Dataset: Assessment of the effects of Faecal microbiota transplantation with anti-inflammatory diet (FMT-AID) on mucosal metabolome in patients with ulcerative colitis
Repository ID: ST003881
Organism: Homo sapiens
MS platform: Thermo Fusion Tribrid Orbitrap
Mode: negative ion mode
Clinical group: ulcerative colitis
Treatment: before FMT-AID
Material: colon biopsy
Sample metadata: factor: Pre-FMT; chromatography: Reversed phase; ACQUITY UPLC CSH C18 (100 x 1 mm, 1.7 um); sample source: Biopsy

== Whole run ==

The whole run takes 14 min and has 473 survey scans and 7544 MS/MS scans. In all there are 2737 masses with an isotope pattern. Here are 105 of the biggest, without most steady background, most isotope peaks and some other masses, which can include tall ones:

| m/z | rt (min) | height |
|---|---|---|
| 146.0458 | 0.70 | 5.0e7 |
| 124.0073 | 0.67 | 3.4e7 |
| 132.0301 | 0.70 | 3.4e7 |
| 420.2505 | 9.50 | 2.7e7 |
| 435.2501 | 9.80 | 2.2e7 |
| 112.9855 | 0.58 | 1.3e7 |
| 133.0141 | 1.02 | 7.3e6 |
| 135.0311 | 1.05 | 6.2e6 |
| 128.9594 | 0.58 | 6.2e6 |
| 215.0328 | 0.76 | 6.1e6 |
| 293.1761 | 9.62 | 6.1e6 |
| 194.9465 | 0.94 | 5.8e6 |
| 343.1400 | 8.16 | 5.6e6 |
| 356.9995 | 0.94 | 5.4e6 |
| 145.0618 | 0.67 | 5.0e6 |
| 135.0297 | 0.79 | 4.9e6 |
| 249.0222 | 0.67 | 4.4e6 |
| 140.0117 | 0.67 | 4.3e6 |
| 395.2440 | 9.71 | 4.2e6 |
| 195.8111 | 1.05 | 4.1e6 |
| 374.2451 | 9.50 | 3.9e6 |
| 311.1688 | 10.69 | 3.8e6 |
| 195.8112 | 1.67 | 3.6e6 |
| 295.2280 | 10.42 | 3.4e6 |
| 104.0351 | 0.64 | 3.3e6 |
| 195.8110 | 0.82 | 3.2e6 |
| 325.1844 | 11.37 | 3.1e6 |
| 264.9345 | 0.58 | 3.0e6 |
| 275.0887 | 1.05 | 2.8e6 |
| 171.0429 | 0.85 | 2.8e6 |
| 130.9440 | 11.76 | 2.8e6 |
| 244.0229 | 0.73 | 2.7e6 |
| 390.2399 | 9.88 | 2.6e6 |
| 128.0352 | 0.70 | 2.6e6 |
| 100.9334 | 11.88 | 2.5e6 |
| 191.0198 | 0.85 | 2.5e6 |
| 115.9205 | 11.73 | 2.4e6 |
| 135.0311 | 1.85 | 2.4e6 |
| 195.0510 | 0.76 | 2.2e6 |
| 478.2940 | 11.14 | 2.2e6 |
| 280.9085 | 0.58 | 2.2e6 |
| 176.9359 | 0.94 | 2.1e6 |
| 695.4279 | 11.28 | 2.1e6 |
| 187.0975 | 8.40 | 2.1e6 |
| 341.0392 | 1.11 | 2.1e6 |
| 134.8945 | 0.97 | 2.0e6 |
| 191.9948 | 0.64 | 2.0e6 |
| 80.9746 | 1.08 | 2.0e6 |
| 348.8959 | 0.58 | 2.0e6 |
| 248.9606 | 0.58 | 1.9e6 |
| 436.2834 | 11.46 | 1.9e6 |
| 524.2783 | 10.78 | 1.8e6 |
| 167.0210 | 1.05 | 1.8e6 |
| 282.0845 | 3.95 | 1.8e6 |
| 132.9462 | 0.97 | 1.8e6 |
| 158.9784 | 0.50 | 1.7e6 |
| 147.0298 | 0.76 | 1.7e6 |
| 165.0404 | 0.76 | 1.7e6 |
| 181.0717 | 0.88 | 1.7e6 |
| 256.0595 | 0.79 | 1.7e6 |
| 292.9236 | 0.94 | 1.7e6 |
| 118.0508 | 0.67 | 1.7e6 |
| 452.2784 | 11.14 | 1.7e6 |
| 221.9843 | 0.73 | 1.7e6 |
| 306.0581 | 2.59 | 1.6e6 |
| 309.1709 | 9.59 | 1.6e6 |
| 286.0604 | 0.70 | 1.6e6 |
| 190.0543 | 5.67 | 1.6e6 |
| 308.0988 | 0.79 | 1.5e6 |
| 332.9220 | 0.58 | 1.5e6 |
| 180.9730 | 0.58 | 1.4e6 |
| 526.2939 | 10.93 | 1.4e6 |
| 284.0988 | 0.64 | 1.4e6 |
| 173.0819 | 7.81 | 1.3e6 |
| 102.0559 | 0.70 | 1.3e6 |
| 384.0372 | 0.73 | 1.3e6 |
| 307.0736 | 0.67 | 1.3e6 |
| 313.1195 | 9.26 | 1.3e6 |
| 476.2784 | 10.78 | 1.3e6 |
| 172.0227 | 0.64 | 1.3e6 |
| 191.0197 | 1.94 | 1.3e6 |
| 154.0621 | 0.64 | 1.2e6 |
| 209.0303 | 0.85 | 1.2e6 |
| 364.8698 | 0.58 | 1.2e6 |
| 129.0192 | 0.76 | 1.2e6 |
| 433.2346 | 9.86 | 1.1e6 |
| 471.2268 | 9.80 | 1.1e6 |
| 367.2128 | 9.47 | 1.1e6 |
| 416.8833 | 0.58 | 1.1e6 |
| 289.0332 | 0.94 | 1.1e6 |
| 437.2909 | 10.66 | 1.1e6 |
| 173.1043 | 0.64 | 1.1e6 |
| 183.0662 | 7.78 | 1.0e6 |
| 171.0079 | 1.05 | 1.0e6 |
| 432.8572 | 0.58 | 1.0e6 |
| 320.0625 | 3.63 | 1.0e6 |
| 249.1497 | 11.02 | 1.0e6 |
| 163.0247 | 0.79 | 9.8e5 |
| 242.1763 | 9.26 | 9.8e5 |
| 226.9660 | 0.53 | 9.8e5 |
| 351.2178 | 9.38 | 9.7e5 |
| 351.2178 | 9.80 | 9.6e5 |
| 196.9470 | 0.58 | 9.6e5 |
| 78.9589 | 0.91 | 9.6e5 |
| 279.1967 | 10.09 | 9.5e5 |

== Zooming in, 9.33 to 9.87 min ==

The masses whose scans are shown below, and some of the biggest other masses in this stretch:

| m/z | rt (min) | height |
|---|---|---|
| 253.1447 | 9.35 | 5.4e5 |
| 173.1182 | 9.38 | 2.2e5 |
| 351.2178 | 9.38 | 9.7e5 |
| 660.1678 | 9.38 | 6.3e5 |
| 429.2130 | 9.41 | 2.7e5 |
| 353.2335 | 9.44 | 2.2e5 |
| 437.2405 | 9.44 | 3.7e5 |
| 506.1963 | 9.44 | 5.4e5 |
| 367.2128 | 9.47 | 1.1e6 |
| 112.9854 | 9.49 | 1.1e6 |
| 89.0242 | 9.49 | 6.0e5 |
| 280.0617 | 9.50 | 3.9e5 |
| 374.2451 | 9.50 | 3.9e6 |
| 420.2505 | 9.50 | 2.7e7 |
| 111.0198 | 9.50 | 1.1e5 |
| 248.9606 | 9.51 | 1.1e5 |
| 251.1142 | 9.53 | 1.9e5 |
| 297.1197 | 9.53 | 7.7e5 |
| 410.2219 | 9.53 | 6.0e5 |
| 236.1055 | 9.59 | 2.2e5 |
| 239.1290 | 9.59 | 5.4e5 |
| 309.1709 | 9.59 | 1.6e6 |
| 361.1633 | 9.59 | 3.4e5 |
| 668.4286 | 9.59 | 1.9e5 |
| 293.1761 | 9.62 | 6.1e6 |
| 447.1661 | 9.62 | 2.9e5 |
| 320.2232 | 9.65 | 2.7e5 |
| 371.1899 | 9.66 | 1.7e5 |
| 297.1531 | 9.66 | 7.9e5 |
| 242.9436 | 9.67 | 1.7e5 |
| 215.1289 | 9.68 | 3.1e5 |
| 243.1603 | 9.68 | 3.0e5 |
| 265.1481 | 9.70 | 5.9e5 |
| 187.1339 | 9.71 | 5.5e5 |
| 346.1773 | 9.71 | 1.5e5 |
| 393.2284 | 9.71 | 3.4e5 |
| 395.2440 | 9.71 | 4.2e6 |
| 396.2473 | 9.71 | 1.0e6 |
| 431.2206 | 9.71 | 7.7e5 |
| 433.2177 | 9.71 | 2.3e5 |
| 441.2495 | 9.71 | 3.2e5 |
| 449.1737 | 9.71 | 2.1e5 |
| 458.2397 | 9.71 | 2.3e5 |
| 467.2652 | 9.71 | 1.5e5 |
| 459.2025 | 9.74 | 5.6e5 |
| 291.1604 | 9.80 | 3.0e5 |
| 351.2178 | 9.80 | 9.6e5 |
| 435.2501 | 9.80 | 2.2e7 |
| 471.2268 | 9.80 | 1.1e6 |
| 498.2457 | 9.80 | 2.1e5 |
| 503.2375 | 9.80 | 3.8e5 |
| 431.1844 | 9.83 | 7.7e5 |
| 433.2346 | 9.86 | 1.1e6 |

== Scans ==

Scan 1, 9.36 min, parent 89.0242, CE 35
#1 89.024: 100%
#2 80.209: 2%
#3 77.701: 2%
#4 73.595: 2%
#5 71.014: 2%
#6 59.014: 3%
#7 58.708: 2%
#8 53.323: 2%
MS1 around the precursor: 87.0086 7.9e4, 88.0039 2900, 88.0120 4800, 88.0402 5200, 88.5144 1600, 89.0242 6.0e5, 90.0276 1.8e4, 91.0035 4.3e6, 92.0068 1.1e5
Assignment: Tentatively Glyceraldehyde, O=CC(O)CO or a related isomer (C3H6O3, [M-H]-).

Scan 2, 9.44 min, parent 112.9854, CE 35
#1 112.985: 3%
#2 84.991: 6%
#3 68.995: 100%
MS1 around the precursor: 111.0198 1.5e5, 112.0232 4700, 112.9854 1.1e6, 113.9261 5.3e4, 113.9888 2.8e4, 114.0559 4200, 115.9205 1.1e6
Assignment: [M-H]- of C2HF3O2, probably Trifluoroacetic acid, O=C(O)C(F)(F)F. Class: Carboxylic acids and derivatives.
Candidates for C2HF3O2 [M-H]-, with the chance of each:
- Trifluoroacetic acid, O=C(O)C(F)(F)F (0.81)
- none of these (0.19)
Peak formulas, by exact mass:
- 68.995 CF3- (CO2 lost)
- 84.991 CF3O- (CO lost)
- 112.985 precursor

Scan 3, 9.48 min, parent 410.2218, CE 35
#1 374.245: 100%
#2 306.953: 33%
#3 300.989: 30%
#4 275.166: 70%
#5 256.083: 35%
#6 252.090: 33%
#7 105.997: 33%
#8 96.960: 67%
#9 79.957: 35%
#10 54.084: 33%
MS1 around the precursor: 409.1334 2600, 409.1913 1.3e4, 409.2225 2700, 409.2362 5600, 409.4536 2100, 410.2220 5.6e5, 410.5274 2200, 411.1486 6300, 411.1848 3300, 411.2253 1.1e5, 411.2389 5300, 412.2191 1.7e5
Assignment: Tentative composition C21H33ClN3O3-. A better scan would help confirm this. Much of the strong signal is not assigned to this ion.

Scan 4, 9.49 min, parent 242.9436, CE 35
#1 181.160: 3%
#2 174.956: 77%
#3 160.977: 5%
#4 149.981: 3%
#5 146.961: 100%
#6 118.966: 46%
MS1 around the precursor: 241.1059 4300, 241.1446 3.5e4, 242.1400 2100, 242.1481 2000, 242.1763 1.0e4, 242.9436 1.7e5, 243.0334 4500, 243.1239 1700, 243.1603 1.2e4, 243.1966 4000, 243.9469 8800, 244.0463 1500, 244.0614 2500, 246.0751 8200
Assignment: Likely inorganic or metal-containing ion. A better scan would help confirm this.

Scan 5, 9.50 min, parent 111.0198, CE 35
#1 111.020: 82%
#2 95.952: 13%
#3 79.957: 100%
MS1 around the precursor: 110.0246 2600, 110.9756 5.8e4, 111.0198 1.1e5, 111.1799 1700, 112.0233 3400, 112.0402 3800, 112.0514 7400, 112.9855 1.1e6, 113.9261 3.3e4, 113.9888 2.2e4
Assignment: Tentative composition C4H3N2O2-. A better scan would help confirm this.

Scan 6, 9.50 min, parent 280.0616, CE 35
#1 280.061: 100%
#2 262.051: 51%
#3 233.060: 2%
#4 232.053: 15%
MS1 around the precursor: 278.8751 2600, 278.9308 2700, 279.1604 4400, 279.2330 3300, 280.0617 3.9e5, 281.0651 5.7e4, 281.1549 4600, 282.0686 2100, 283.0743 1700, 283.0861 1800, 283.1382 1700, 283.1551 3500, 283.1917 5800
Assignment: Tentative composition C16H10NO4-. A better scan would help confirm this.

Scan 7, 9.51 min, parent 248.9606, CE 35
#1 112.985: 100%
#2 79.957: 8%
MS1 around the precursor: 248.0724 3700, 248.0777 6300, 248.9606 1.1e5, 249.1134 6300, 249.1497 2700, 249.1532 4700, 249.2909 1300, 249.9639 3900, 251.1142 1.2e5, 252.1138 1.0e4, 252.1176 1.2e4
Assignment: Likely inorganic or metal-containing ion. A better scan would help confirm this.

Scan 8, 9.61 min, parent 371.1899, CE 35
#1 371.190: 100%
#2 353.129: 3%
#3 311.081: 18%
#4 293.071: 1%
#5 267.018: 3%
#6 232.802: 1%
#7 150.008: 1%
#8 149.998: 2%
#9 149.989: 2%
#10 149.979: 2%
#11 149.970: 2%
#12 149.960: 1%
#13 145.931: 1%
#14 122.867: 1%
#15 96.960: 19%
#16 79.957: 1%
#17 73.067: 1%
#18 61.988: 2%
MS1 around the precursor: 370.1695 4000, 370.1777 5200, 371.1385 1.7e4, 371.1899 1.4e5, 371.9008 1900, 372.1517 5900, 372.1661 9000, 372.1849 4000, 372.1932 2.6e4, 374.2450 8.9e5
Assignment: Tentative composition C19H31O5S-. This ion alone may not settle the call.

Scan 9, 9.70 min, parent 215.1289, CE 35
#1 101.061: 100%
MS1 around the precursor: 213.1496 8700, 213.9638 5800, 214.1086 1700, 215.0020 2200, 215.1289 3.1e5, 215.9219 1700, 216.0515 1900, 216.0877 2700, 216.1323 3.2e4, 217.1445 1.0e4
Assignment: The ion is C11H19O4-.
Peak formulas, by exact mass:
- 101.061 C5H9O2-

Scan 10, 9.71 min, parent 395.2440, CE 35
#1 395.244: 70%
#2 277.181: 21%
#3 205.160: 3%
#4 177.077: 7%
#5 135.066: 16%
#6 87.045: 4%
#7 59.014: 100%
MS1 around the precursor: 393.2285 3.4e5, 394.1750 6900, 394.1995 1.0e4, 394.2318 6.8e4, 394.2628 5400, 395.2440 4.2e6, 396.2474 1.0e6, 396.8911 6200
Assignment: The ion is C22H35O6-.
Peak formulas, by exact mass:
- 59.014 C2H3O2-
- 87.045 C4H7O2-
- 135.066 C5H11O4-
- 177.077 C7H13O5-
- 277.181 C17H25O3-
- 395.244 precursor

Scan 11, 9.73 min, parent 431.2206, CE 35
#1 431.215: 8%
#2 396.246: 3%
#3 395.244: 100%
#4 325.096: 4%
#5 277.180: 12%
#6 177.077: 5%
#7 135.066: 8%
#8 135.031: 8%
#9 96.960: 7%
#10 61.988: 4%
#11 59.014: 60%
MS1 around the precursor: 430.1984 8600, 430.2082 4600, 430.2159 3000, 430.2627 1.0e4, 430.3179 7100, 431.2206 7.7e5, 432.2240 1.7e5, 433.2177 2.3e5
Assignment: Comes out with scan 10, and together they fit one molecule, C22H36O6, as [M-H]- there and [M+Cl]- here. [M+Cl]- of C22H36O6; best candidate, uncertain: CC(C)(C)c1cc(CCC(=O)OCC(CO)(CO)CO)cc(C(C)(C)C)c1O.
Candidates for C22H36O6 [M+Cl]-, with the chance of each:
- CC(C)(C)c1cc(CCC(=O)OCC(CO)(CO)CO)cc(C(C)(C)C)c1O (0.60)
- CCCCc1cc(CCC(=O)OCC(CO)(CO)CO)cc(CCCC)c1O (0.06)
- none of these (0.34)
Peak formulas, by exact mass:
- 59.014 C2H3O2-
- 135.066 C5H11O4-
- 177.077 C7H13O5-
- 277.180 C17H25O3-
- 395.244 C22H35O6- (HCl lost)

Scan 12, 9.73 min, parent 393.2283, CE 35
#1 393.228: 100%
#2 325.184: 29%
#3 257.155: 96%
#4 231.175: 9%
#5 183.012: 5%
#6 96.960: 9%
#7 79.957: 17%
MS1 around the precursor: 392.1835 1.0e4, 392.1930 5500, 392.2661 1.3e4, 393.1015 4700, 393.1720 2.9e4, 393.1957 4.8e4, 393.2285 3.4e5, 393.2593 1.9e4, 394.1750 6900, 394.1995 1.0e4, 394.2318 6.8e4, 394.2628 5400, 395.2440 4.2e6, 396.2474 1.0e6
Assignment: Likely formula C22H34O6 ([M-H]-, ion C22H33O6-).
Candidates for C22H34O6 [M-H]-, with the chance of each:
- CC(C)(C)c1cc(C=CC(=O)OCC(CO)(CO)CO)cc(C(C)(C)C)c1O (in silico) (0.20)
- none of these (0.80)
Peak formulas, by exact mass:
- 231.175 C16H23O-
- 257.155 C17H21O2-
- 393.228 precursor

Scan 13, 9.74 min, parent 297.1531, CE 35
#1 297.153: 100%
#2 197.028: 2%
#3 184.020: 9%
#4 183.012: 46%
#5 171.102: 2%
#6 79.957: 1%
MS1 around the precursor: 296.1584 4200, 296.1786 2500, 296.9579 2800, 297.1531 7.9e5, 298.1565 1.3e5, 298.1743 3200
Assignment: Likely formula C16H26O3S ([M-H]-, ion C16H25O3S-). Class: Benzene and substituted derivatives.
Candidates for C16H26O3S [M-H]-, with the chance of each:
- 4-decan-3-ylbenzenesulfonic acid, CCCCCCCC(CC)c1ccc(S(=O)(=O)O)cc1 (0.19)
- 4-decan-2-ylbenzenesulfonic acid, CCCCCCCCC(C)c1ccc(S(=O)(=O)O)cc1 (0.07)
- 4-decylbenzenesulfonic acid, CCCCCCCCCCc1ccc(S(=O)(=O)O)cc1 (0.05)
- 4-decan-5-ylbenzenesulfonic acid, CCCCCC(CCCC)c1ccc(S(=O)(=O)O)cc1 (0.04)
- C10-LAS, CCCCCCC(CCC)c1ccc(S(=O)(=O)O)cc1 (0.04)
- none of these (0.61)
Peak formulas, by exact mass:
- 171.102 C9H15O3-
- 183.012 C8H7O3S-
- 184.020 C8H8O3S-•
- 197.028 C9H9O3S-
- 297.153 precursor

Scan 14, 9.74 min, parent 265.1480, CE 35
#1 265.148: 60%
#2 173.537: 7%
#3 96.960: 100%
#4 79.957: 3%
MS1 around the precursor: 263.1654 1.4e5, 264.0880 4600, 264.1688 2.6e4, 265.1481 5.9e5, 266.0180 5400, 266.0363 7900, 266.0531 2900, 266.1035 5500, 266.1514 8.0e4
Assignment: [M-H]- of C12H26O4S; probably Dodecyl sulfate, CCCCCCCCCCCCOS(=O)(=O)O or a near isomer. Class: Organic sulfuric acids and derivatives.
Peak formulas, by exact mass:
- 96.960 HO4S-
- 265.148 precursor

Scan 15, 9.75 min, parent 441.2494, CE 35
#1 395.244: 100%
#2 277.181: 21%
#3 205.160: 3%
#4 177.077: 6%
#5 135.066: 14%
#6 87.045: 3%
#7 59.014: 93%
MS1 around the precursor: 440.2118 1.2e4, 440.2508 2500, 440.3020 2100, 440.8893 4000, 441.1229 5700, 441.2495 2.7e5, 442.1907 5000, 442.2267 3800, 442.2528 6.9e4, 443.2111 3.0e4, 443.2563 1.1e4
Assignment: Comes out with scan 11, and the two masses fit one molecule, C22H36O6, as [M+Cl]- there and [M+HCOO]- here. That would make the ion C23H37O8-.
Peak formulas, by exact mass:
- 59.014 C2H3O2-
- 135.066 C5H11O4-
- 177.077 C7H13O5-
- 277.181 C17H25O3-
- 395.244 C22H35O6- (CH2O2 lost)

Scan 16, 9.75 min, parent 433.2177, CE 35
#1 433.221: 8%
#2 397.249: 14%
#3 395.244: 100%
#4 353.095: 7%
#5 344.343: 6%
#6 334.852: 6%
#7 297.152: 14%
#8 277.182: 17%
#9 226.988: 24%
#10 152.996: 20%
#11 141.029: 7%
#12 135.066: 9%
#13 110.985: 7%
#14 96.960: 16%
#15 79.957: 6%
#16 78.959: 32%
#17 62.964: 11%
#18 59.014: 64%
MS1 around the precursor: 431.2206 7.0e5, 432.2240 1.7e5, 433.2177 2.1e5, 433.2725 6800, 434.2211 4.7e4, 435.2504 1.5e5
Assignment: Tentative composition C22H36ClO6-. What was isolated is the M+2 isotope of that ion.

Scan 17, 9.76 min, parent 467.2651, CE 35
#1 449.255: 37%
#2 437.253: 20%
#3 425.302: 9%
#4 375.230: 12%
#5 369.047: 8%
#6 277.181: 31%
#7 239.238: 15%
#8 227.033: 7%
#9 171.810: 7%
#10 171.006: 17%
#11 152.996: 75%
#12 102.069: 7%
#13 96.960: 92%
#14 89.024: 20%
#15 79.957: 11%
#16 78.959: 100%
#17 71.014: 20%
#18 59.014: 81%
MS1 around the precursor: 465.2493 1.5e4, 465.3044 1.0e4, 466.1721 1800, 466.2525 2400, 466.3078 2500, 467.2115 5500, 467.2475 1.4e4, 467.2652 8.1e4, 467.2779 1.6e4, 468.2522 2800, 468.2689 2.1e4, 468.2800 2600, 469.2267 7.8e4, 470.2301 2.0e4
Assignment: The ion is C25H39O8-. A better scan would help confirm this.

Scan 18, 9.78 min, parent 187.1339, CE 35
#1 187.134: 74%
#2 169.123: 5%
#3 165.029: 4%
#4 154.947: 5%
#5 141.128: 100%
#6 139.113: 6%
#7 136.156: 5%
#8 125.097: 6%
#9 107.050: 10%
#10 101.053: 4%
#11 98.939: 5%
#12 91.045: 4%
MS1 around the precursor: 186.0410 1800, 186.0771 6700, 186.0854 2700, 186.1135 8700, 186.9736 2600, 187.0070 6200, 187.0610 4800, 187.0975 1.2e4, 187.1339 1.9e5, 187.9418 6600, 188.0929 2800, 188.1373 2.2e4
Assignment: The ion is C10H19O3-. Class: Fatty Acyls.
Peak formulas, by exact mass:
- 107.050 C7H7O-
- 125.097 C8H13O- (C2H6O2 lost)
- 139.113 C9H15O- (CH4O2 lost)
- 141.128 C9H17O- (CH2O2 lost)
- 169.123 C10H17O2- (H2O lost)
- 187.134 precursor

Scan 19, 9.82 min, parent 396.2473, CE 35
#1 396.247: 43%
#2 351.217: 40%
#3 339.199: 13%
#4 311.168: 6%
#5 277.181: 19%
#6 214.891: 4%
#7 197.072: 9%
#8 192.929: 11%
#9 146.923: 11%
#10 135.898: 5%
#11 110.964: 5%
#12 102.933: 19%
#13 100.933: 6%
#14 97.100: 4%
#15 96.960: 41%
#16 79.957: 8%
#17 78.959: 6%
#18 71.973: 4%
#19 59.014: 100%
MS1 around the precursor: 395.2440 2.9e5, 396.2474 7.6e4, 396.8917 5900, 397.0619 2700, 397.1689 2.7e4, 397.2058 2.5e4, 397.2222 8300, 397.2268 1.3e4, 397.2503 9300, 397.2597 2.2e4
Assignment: [M-H]- of C22H36O6; best candidate, uncertain: CC(C)(C)c1cc(CCC(=O)OCC(CO)(CO)CO)cc(C(C)(C)C)c1O. What was isolated is the M+1 isotope of that ion.

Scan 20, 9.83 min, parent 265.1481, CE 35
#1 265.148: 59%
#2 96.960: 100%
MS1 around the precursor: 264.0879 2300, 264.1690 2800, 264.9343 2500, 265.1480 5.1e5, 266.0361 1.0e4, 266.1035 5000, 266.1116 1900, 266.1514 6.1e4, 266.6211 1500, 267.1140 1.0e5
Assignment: [M-H]- of C12H26O4S; probably Dodecyl sulfate, CCCCCCCCCCCCOS(=O)(=O)O or a near isomer. Class: Organic sulfuric acids and derivatives.
Peak formulas, by exact mass:
- 96.960 HO4S-
- 265.148 precursor

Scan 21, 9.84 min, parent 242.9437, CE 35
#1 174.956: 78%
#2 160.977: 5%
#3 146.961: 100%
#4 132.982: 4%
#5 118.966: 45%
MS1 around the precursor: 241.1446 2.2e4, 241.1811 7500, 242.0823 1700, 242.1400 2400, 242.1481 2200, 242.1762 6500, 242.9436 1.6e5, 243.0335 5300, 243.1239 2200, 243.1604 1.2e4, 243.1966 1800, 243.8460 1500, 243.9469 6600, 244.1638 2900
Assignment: Likely inorganic or metal-containing ion. A better scan would help confirm this.

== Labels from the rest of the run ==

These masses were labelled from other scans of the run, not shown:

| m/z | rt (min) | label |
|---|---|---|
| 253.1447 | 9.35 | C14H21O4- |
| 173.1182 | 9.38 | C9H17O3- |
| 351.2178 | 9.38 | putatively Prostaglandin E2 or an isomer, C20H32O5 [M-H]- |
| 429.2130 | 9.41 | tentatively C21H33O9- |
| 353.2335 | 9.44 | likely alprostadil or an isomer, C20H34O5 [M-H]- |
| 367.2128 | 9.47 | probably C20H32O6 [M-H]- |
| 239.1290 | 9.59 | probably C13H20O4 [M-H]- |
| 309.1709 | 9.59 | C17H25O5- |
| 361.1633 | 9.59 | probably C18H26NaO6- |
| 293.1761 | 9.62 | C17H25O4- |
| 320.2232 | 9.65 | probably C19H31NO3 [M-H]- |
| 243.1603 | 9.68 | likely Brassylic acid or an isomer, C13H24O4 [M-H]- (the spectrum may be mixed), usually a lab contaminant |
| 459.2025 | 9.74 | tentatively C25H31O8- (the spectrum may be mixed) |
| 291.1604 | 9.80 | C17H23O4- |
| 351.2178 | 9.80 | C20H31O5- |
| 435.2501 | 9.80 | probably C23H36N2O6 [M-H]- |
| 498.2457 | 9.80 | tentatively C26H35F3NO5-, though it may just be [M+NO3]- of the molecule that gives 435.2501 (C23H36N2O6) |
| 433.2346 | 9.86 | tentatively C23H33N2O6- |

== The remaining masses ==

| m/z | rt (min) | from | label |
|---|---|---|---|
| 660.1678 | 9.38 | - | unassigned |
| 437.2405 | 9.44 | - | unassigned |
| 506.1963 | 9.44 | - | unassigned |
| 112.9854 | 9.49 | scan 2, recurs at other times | likely Trifluoroacetic acid, C2HF3O2 [M-H]-, usually a lab contaminant (perhaps background, or a peak's tail) |
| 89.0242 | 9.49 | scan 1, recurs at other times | tentatively Glyceraldehyde or an isomer, C3H6O3 [M-H]- (perhaps background, or a peak's tail) |
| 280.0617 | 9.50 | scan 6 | tentatively C16H10NO4- |
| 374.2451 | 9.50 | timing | probably [M-H]- of the molecule that gives 410.2219 (tentatively C21H33N3O3) |
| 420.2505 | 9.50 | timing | probably [M+HCOO]- of the molecule that gives 410.2219 (tentatively C21H33N3O3) |
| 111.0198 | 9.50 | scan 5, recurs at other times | tentatively C4H3N2O2- (perhaps background, or a peak's tail) |
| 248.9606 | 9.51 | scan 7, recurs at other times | probably an inorganic or metal-containing ion (perhaps background, or a peak's tail) |
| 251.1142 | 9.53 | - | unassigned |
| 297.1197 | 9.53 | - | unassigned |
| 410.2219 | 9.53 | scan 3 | tentatively C21H33ClN3O3- (the spectrum may be mixed), which with 374.2451 and 420.2505 fits [M+Cl]- of C21H33N3O3 |
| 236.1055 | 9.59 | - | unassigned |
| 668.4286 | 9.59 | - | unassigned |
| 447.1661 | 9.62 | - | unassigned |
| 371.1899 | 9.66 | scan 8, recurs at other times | tentatively C19H31O5S- (perhaps background, or a peak's tail) |
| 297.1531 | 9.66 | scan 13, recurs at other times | probably C16H26O3S [M-H]- (perhaps background, or a peak's tail) |
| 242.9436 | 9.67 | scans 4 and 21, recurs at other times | probably an inorganic or metal-containing ion (perhaps background, or a peak's tail) |
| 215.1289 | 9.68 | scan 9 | C11H19O4- |
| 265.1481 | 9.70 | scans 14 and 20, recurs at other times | likely Dodecyl sulfate or an isomer, C12H26O4S [M-H]-, usually a lab contaminant (perhaps background, or a peak's tail) |
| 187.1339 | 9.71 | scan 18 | C10H19O3- |
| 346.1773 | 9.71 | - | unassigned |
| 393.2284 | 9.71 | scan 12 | probably C22H34O6 [M-H]- |
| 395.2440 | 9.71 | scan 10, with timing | probably [M-H]- of the molecule that gives 431.2206 (C22H36O6), usually a lab contaminant |
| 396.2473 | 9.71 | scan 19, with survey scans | probably an isotope peak of 395.2440 |
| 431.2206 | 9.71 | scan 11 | tentatively CC(C)(C)c1cc(CCC(=O)OCC(CO)(CO)CO)cc(C(C)(C)C)c1O, C22H36O6 [M+Cl]-, usually a lab contaminant |
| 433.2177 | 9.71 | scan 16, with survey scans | probably an isotope peak of 431.2206 |
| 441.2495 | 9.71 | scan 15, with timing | probably [M+HCOO]- of the molecule that gives 431.2206 (C22H36O6), usually a lab contaminant |
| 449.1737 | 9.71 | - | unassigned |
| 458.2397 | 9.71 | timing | probably [M+NO3]- of the molecule that gives 431.2206 (C22H36O6), usually a lab contaminant |
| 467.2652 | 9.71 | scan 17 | probably C25H39O8- |
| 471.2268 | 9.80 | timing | probably [M+Cl]- of the molecule that gives 435.2501 (C23H36N2O6) |
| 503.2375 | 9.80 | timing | probably [M-H+HCOONa]- of the molecule that gives 435.2501 (C23H36N2O6) |
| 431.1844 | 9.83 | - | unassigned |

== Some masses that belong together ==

- At 9.53 min, 3 masses probably come from one molecule, C21H33N3O3: 410.2219 [M+Cl]-, 374.2451 [M-H]- and 420.2505 [M+HCOO]-.
- At 9.71 min, 4 masses probably come from one molecule, tentatively CC(C)(C)c1cc(CCC(=O)OCC(CO)(CO)CO)cc(C(C)(C)C)c1O (C22H36O6), usually a lab contaminant: 431.2206 [M+Cl]-, 395.2440 [M-H]-, 441.2495 [M+HCOO]- and 458.2397 [M+NO3]-.
- At 9.80 min, 3 masses probably come from one molecule, C23H36N2O6: 435.2501 [M-H]-, 471.2268 [M+Cl]- and 503.2375 [M-H+HCOONa]-.